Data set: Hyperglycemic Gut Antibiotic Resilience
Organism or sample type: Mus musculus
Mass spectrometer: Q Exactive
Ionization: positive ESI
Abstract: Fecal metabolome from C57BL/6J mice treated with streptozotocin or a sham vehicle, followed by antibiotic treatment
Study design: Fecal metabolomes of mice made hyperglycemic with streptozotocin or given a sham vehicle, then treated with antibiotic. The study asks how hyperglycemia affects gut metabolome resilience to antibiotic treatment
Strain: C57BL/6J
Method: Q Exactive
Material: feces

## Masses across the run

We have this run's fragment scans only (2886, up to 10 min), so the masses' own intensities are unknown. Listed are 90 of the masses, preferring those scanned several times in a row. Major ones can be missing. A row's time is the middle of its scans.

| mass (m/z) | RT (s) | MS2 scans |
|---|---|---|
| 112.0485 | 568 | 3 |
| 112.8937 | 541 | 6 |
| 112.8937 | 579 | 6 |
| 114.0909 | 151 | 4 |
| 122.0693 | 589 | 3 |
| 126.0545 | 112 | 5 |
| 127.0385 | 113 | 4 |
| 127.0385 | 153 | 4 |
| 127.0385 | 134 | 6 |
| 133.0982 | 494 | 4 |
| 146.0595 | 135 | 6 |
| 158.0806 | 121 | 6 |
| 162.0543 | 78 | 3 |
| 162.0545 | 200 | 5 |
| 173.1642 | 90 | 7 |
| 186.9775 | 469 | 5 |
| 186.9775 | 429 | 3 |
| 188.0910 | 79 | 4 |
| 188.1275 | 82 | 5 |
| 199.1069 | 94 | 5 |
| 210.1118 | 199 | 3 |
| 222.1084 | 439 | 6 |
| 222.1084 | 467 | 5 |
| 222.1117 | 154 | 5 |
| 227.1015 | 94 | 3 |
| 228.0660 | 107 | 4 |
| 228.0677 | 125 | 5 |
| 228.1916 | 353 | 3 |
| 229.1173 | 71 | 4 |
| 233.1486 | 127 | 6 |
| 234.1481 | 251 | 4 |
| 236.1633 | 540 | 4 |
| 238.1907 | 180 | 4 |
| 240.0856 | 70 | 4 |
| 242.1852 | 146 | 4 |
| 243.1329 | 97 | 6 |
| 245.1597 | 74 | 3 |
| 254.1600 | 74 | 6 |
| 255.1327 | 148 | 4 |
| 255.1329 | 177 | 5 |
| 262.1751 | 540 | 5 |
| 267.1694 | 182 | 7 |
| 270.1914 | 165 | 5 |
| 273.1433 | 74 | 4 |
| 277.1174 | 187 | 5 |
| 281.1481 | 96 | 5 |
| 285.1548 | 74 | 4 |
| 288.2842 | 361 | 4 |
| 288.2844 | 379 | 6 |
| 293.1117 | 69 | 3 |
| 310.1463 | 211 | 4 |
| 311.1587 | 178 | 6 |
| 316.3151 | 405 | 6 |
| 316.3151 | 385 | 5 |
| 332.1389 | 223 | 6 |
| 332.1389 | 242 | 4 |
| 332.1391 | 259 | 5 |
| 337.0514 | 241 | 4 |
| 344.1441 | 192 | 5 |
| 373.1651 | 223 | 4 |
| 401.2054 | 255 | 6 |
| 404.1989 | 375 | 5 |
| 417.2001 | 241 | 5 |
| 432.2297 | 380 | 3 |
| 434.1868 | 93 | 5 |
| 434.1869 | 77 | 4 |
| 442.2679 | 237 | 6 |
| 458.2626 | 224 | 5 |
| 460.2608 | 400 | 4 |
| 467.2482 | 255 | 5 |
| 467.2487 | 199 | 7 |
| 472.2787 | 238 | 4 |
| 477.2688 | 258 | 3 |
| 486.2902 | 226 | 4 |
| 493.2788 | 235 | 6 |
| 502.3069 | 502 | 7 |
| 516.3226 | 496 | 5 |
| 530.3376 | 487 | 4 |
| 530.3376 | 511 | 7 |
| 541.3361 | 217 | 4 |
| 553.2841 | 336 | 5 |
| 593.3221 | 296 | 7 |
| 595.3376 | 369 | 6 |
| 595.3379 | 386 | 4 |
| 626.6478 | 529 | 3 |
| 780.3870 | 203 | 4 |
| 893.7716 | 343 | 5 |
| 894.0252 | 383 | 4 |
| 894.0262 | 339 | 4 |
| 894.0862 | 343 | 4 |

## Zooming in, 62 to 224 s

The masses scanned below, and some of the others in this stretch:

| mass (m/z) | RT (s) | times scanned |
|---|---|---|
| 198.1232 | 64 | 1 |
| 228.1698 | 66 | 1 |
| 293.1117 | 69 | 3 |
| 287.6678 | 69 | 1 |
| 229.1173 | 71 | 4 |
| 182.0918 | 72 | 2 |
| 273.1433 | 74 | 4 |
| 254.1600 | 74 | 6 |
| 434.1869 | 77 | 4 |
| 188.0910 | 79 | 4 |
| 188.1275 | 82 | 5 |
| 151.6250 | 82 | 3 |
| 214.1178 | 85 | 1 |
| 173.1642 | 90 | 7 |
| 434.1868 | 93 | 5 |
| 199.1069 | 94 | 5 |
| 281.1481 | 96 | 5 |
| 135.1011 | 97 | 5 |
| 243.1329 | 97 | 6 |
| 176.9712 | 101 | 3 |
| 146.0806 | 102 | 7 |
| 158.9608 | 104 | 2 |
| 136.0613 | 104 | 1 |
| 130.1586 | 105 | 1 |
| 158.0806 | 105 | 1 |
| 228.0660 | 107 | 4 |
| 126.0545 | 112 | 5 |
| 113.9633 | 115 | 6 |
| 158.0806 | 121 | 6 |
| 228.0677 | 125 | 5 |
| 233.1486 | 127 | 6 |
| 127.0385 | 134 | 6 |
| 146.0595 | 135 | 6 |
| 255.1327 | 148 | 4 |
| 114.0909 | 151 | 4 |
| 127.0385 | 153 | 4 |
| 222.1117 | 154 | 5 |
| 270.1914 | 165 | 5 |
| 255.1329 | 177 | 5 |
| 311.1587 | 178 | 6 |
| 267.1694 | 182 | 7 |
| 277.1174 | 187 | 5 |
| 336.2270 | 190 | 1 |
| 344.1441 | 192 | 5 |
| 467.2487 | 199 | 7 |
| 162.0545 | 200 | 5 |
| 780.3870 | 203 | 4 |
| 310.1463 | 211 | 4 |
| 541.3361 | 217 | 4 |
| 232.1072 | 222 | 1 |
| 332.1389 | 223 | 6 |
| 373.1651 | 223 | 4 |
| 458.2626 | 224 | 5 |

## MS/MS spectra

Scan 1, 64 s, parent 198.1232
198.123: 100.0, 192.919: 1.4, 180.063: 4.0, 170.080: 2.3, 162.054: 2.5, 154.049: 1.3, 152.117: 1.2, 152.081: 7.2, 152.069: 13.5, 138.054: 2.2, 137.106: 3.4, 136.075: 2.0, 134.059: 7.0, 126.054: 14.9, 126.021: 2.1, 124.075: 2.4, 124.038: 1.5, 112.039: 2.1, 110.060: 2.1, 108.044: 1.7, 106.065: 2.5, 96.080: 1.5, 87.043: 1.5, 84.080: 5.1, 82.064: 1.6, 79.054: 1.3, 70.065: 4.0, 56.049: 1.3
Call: Best ion formula, uncertain: C9H16N3O2+. Estimated probability 0.58.
Peak assignments:
- 198.123 precursor
- 152.117 C8H14N3+ (loss of CH2O2)
- 152.081 C7H10N3O+ (loss of C2H6O)
- 152.069 C8H10NO2+ (loss of CH6N2)
- 138.054 C7H8NO2+ (loss of C2H8N2)
- 137.106 C8H13N2+ (loss of CH3NO2)
- 136.075 C8H10NO+ (loss of CH6N2O)
- 134.059 C8H8NO+
- 126.054 C6H8NO2+ (loss of C3H8N2)
- 124.075 C7H10NO+ (loss of C2H6N2O)
- 124.038 C6H6NO2+ (loss of C3H10N2)
- 112.039 C5H6NO2+ (loss of C4H10N2)
- 110.060 C6H8NO+ (loss of C3H8N2O)
- 108.044 C6H6NO+ (loss of C3H10N2O)
- 106.065 C7H8N+ (loss of C2H8N2O2)
- 96.080 C6H10N+ (loss of C3H6N2O2)
- 87.043 C4H7O2+ (loss of C5H9N3)
- 84.080 C5H10N+ (loss of C4H6N2O2)
- 82.064 C5H8N+ (loss of C4H8N2O2)
- 79.054 C6H7+ (loss of C3H9N3O2)
- 70.065 C4H8N+ (loss of C5H8N2O2)
- 56.049 C3H6N+ (loss of C6H10N2O2)

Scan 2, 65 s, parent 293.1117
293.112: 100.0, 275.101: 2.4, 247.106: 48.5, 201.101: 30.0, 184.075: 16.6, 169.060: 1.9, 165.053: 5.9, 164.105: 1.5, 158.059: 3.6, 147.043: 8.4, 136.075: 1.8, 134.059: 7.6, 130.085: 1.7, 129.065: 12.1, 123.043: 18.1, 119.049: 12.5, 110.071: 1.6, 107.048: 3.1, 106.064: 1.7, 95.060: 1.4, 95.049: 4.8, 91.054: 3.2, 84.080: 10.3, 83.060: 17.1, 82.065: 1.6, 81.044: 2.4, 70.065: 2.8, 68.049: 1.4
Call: Formula candidates: C14H17N2O5+ 0.64. Top candidate: [M+H]+ of C14H16N2O5. Assuming C14H17N2O5+: fragment formulas: 275.101 C14H15N2O4+, 247.106 C13H15N2O3+, 201.101 C12H13N2O+, 184.075 C12H10NO+, 165.053 C9H9O3+, 158.059 C10H8NO+, 147.043 C9H7O2+, 134.059 C8H8NO+, 129.065 C5H9N2O2+, 123.043 C7H7O2+, 119.049 C8H7O+, 107.048 C7H7O+, 95.049 C6H7O+, 91.054 C7H7+, 84.080 C5H10N+, 83.060 C4H7N2+, 81.044 C4H5N2+, 70.065 C4H8N+.

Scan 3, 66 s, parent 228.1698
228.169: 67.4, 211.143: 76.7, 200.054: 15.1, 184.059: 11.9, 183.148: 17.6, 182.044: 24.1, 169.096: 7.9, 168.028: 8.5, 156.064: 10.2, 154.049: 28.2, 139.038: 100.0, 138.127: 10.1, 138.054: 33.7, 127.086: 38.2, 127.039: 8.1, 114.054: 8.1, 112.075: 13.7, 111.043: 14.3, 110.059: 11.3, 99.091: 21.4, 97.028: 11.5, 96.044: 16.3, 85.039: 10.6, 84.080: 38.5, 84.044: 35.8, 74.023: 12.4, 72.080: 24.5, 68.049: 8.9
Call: Best ion formula, uncertain: C11H22N3O2+. The call may need more than this one scan. Estimated probability 0.81.
Peak assignments:
- 228.169 precursor
- 211.143 C11H19N2O2+ (loss of NH3)
- 183.148 C10H19N2O+ (loss of CH3NO)
- 169.096 C8H13N2O2+ (loss of C3H9N)
- 138.127 C9H16N+ (loss of C2H6N2O2)
- 127.086 C6H11N2O+ (loss of C5H11NO)
- 114.054 C5H8NO2+ (loss of C6H14N2)
- 112.075 C6H10NO+ (loss of C5H12N2O)
- 111.043 C6H7O2+ (loss of C5H15N3)
- 110.059 C6H8NO+ (loss of C5H14N2O)
- 99.091 C5H11N2+ (loss of C6H11NO2)
- 97.028 C5H5O2+ (loss of C6H17N3)
- 96.044 C5H6NO+ (loss of C6H16N2O)
- 85.039 C3H5N2O+ (loss of C8H17NO)
- 84.080 C5H10N+ (loss of C6H12N2O2)
- 84.044 C4H6NO+ (loss of C7H16N2O)
- 74.023 C2H4NO2+ (loss of C9H18N2)
- 72.080 C4H10N+ (loss of C7H12N2O2)
- 68.049 C4H6N+ (loss of C7H16N2O2)

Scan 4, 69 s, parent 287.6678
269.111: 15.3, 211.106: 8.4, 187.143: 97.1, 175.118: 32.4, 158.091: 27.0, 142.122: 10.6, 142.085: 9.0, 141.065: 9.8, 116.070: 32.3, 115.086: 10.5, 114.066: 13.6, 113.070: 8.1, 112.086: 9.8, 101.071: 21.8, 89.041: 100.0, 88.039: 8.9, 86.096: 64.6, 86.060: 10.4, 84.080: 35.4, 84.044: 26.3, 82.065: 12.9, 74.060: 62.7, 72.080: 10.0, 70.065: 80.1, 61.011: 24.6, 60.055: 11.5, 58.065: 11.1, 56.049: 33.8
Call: Small ions: 86.096 C5H12N+, 86.060 C4H8NO+, 84.080 C5H10N+, 84.044 C4H6NO+, 82.065 C5H8N+, 74.060 C3H8NO+, 72.080 C4H10N+, 70.065 C4H8N+, 58.065 C3H8N+, 56.049 C3H6N+.

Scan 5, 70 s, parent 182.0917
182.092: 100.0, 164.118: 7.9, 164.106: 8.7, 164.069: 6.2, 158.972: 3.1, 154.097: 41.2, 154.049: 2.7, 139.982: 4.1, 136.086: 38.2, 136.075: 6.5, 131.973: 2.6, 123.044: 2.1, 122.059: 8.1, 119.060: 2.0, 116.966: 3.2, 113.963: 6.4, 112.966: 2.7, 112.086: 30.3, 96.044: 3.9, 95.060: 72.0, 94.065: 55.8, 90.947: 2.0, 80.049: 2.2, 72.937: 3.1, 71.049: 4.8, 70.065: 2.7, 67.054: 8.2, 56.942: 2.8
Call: Ion C8H12N3O2+, likely [M+H]+ of C8H11N3O2; structure open. Estimated probability 0.80.
Possible structures for C8H11N3O2 [M+H]+ (probability):
- 11% CC(=O)C(=O)NCCc1cnc[nH]1 (in silico)
- 89% not listed
Peak assignments:
- 182.092 precursor
- 154.097 C7H12N3O+ (loss of CO)
- 136.086 C7H10N3+ (loss of CH2O2)
- 122.059 C7H8NO+ (loss of CH4N2O)
- 112.086 C5H10N3+ (loss of C3H2O2)
- 96.044 C5H6NO+ (loss of C3H6N2O)
- 95.060 C5H7N2+ (loss of C3H5NO2)
- 94.065 C6H8N+ (loss of C2H4N2O2)
- 71.049 C4H7O+ (loss of C4H5N3O)
- 67.054 C5H7+ (loss of C3H5N3O2)

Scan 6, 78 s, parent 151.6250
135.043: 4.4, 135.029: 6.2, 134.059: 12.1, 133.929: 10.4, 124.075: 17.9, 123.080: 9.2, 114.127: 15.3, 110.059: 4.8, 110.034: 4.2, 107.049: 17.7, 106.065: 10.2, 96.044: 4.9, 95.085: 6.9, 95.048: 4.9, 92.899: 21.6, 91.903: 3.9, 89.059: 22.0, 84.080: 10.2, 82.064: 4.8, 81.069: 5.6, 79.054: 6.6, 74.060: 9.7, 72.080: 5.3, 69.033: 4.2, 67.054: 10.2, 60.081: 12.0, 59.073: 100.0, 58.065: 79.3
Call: Not annotated.

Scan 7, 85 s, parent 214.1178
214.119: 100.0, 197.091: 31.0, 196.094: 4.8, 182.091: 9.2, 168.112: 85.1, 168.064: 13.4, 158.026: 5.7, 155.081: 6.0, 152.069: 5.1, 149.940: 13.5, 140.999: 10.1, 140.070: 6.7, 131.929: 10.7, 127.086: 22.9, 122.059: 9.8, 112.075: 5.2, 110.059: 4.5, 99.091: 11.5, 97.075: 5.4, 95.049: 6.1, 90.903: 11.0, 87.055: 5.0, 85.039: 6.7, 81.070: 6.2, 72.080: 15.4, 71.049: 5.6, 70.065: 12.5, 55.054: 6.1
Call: Best ion formula, uncertain: C9H16N3O3+. Estimated probability 0.66.
Peak assignments:
- 214.119 precursor
- 197.091 C9H13N2O3+ (loss of NH3)
- 182.091 C8H12N3O2+ (loss of CH4O)
- 168.112 C8H14N3O+ (loss of CH2O2)
- 168.064 C8H10NO3+ (loss of CH6N2)
- 155.081 C7H11N2O2+ (loss of C2H5NO)
- 152.069 C8H10NO2+ (loss of CH6N2O)
- 140.070 C7H10NO2+ (loss of C2H6N2O)
- 127.086 C6H11N2O+ (loss of C3H5NO2)
- 122.059 C7H8NO+ (loss of C2H8N2O2)
- 112.075 C6H10NO+ (loss of C3H6N2O2)
- 110.059 C6H8NO+ (loss of C3H8N2O2)
- 99.091 C5H11N2+ (loss of C4H5NO3)
- 97.075 C5H9N2+ (loss of C4H7NO3)
- 95.049 C6H7O+ (loss of C3H9N3O2)
- 87.055 C3H7N2O+ (loss of C6H9NO2)
- 85.039 C3H5N2O+ (loss of C6H11NO2)
- 81.070 C6H9+ (loss of C3H7N3O3)
- 72.080 C4H10N+ (loss of C5H6N2O3)
- 71.049 C4H7O+ (loss of C5H9N3O2)
- 70.065 C4H8N+ (loss of C5H8N2O3)
- 55.054 C4H7+ (loss of C5H9N3O3)

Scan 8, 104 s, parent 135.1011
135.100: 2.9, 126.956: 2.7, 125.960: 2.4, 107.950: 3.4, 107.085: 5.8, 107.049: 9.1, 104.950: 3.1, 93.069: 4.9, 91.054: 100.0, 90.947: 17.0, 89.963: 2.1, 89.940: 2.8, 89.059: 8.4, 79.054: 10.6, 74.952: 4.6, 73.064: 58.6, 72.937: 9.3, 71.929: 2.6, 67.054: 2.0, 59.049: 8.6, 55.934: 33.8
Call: Ion formula C6H15O3+; adduct and structure open. Much of the strong signal is not assigned to this ion.

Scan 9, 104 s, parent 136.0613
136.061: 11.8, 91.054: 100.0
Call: Best ion formula, uncertain: C5H6N5+. This scan alone may not settle the call. Much of the strong signal is not assigned to this ion.

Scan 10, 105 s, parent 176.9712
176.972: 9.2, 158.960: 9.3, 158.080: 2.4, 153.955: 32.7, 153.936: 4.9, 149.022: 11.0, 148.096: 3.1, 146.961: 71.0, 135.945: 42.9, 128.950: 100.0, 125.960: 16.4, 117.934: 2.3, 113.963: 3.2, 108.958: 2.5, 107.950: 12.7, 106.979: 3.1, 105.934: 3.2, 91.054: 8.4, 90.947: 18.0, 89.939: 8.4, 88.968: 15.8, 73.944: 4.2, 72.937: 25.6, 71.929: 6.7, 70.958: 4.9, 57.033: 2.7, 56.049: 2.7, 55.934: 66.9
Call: Reads as inorganic or metal-containing ion. Estimated probability 0.80.

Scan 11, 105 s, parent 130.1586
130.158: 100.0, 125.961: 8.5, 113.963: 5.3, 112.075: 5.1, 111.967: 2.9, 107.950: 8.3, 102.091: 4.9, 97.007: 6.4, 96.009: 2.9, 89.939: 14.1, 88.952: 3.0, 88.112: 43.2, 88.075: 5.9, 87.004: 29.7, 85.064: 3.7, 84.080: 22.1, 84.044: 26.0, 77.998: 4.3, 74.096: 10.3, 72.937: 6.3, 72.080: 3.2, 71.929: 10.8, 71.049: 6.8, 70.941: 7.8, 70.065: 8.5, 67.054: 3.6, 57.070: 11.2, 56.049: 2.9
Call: Best ion formula, uncertain: C8H20N+.

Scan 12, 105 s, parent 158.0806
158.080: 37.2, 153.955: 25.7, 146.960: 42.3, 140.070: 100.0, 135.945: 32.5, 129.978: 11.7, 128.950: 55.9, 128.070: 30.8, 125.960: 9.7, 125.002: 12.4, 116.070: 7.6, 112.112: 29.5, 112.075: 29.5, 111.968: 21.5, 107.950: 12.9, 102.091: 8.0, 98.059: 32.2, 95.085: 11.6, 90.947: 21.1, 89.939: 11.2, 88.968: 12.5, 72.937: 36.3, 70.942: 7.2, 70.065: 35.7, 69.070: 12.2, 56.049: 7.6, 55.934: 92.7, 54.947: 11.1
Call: Likely N-acetylproline, CC(=O)N1CCCC1C(=O)O (C7H11NO3, [M+H]+). Much of the strong signal is not assigned to this ion.

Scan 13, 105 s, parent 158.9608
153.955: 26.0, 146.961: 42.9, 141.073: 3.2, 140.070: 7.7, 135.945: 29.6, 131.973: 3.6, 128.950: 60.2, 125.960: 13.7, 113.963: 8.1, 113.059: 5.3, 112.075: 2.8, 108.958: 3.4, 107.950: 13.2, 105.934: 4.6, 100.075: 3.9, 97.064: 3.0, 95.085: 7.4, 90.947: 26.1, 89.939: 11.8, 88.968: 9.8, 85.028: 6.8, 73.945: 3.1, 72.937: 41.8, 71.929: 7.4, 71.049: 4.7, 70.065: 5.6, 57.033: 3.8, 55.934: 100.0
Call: Reads as inorganic or metal-containing ion. Estimated probability 0.80.

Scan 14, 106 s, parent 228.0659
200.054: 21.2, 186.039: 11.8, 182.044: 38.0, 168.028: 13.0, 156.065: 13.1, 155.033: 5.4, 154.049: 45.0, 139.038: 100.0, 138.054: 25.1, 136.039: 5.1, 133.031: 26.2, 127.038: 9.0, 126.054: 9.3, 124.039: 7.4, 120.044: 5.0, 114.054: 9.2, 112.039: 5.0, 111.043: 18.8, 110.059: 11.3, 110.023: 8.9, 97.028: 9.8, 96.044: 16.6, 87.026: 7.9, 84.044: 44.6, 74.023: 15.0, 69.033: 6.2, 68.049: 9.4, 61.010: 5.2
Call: Small ions: 110.023 C5H4NO2+, 74.023 C2H4NO2+. Formula candidates: C13H10NO3+ 0.44.

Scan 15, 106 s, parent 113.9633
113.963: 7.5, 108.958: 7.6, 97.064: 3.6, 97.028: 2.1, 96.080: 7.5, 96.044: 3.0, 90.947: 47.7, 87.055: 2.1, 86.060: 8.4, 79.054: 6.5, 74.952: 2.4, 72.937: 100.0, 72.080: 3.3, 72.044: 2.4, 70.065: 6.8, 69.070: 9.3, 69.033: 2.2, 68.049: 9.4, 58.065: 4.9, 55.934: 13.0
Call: Probably not a sample metabolite as such: iron adduct ion, FeC2H4NO+. Estimated probability 0.97.

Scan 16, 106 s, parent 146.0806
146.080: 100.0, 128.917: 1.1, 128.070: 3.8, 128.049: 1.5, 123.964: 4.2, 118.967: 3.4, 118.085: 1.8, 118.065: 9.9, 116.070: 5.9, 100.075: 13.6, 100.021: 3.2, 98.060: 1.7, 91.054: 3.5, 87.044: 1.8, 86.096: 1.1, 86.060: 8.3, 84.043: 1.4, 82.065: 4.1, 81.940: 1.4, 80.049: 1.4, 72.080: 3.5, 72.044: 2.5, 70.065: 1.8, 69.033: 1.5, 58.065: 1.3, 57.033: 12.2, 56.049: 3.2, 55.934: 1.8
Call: Ion C6H12NO3+, likely [M+H]+ of C6H11NO3; structure open. Estimated probability 0.77.
Peak assignments:
- 146.080 precursor
- 128.070 C6H10NO2+ (loss of H2O)
- 118.085 C5H12NO2+ (loss of CO)
- 116.070 C5H10NO2+ (loss of CH2O)
- 100.075 C5H10NO+ (loss of CH2O2)
- 98.060 C5H8NO+ (loss of CH4O2)
- 87.044 C4H7O2+ (loss of C2H5NO)
- 86.060 C4H8NO+ (loss of C2H4O2)
- 84.043 C4H6NO+ (loss of C2H6O2)
- 82.065 C5H8N+ (loss of CH2O2 + H2O)
- 80.049 C5H6N+
- 72.080 C4H10N+ (loss of C2H2O3)
- 72.044 C3H6NO+ (loss of C3H6O2)
- 70.065 C4H8N+ (loss of C2H4O3)
- 69.033 C4H5O+ (loss of C2H7NO2)
- 58.065 C3H8N+ (loss of C3H4O3)
- 57.033 C3H5O+ (loss of C3H7NO2)
- 56.049 C3H6N+ (loss of C3H6O3)

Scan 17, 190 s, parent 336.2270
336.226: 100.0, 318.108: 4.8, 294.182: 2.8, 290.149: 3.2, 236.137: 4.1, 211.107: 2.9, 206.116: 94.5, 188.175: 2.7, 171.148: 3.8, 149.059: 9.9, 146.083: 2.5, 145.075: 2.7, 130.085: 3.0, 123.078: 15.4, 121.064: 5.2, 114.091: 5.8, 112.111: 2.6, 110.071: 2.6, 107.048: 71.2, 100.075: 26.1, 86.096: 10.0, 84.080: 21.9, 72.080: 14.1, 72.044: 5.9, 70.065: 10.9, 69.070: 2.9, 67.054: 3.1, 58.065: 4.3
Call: Ion C18H30N3O3+, likely [M+H]+ of C18H29N3O3; structure open. Estimated probability 0.96. Likely class: Phenols.
Possible structures for C18H29N3O3 [M+H]+ (probability):
- 20% CC(=O)NCCCCNCCCNC(=O)CCc1ccc(O)cc1 (in silico)
- 3% CC(=O)NCCCNCCCCNC(=O)CCc1ccc(O)cc1 (in silico)
- 77% not listed
Peak assignments:
- 336.226 precursor
- 236.137 C12H18N3O2+ (loss of C6H12O)
- 206.116 C12H16NO2+ (loss of C6H14N2O)
- 171.148 C9H19N2O+ (loss of C9H11NO2)
- 149.059 C9H9O2+ (loss of C9H21N3O)
- 123.078 C6H9N3+•
- 121.064 C8H9O+
- 114.091 C6H12NO+
- 107.048 C7H7O+
- 100.075 C5H10NO+
- 86.096 C5H12N+
- 84.080 C5H10N+
- 72.080 C4H10N+
- 72.044 C3H6NO+
- 70.065 C4H8N+
- 58.065 C3H8N+

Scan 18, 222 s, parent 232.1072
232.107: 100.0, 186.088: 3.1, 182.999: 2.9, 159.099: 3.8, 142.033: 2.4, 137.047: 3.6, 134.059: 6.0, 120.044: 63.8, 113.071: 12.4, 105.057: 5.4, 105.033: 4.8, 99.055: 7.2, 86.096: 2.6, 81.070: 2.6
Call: Ion formula C12H14N3O2+; adduct and structure open. Estimated probability 0.98.
Peak assignments:
- 232.107 precursor
- 134.059 C8H8NO+ (loss of C4H6N2O)
- 120.044 C7H6NO+ (loss of C5H8N2O)
- 113.071 C5H9N2O+ (loss of C7H5NO)
- 105.033 C7H5O+ (loss of C5H9N3O)
- 99.055 C4H7N2O+ (loss of C8H7NO)
- 81.070 C6H9+ (loss of C6H5N3O2)

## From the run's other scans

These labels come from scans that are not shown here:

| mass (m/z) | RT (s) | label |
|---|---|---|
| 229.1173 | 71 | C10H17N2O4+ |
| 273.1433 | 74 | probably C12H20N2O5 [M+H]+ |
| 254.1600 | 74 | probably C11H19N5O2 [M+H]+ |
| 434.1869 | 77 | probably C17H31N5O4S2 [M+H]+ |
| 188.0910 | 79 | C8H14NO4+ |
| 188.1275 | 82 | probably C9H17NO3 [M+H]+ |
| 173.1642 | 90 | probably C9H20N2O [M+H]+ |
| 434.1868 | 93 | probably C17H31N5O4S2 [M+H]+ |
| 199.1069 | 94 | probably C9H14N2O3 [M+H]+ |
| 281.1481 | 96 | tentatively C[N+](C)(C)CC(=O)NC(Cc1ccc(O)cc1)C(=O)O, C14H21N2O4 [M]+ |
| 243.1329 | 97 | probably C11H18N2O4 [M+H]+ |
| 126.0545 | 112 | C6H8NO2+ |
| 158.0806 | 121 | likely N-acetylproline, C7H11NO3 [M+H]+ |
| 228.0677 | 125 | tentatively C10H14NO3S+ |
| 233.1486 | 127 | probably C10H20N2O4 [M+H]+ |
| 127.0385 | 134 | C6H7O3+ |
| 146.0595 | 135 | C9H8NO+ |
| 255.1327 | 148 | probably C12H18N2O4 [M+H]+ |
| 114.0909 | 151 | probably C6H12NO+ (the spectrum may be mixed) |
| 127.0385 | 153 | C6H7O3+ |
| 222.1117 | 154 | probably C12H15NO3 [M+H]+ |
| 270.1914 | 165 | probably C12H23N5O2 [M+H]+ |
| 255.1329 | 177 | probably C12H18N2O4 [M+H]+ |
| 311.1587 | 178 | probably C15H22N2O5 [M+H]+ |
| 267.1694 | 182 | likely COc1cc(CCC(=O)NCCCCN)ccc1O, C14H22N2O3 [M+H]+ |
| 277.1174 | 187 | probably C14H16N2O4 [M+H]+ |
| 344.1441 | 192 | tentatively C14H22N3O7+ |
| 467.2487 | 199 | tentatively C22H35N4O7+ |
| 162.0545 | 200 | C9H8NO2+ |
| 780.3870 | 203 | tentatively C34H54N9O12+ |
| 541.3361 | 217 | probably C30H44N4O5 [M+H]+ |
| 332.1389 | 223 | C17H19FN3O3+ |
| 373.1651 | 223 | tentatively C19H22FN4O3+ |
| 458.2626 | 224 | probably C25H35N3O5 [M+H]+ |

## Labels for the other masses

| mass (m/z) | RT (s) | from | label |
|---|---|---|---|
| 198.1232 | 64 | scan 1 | tentatively C9H16N3O2+ |
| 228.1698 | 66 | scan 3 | tentatively C11H22N3O2+ |
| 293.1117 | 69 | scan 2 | unlabelled |
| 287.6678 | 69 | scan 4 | unlabelled |
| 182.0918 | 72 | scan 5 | probably C8H11N3O2 [M+H]+ |
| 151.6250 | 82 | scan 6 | unlabelled |
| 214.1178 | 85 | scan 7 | tentatively C9H16N3O3+ |
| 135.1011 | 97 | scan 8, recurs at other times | probably C6H15O3+ (the spectrum may be mixed) (perhaps background, or a peak's tail) |
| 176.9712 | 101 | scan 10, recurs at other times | probably an inorganic or metal-containing ion (perhaps background, or a peak's tail) |
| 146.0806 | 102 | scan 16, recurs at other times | probably C6H11NO3 [M+H]+ (perhaps background, or a peak's tail) |
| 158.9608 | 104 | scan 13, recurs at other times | probably an inorganic or metal-containing ion (perhaps background, or a peak's tail) |
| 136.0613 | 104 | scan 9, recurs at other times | tentatively C5H6N5+ (the spectrum may be mixed) (perhaps background, or a peak's tail) |
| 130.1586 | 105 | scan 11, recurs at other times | tentatively C8H20N+ (perhaps background, or a peak's tail) |
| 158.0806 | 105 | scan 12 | likely N-acetylproline, C7H11NO3 [M+H]+ (the spectrum may be mixed) |
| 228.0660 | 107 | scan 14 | unlabelled |
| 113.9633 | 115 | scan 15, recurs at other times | probably an iron adduct ion (perhaps background, or a peak's tail) |
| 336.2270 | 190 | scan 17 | probably C18H29N3O3 [M+H]+ |
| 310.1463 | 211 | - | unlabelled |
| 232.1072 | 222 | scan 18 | C12H14N3O2+ |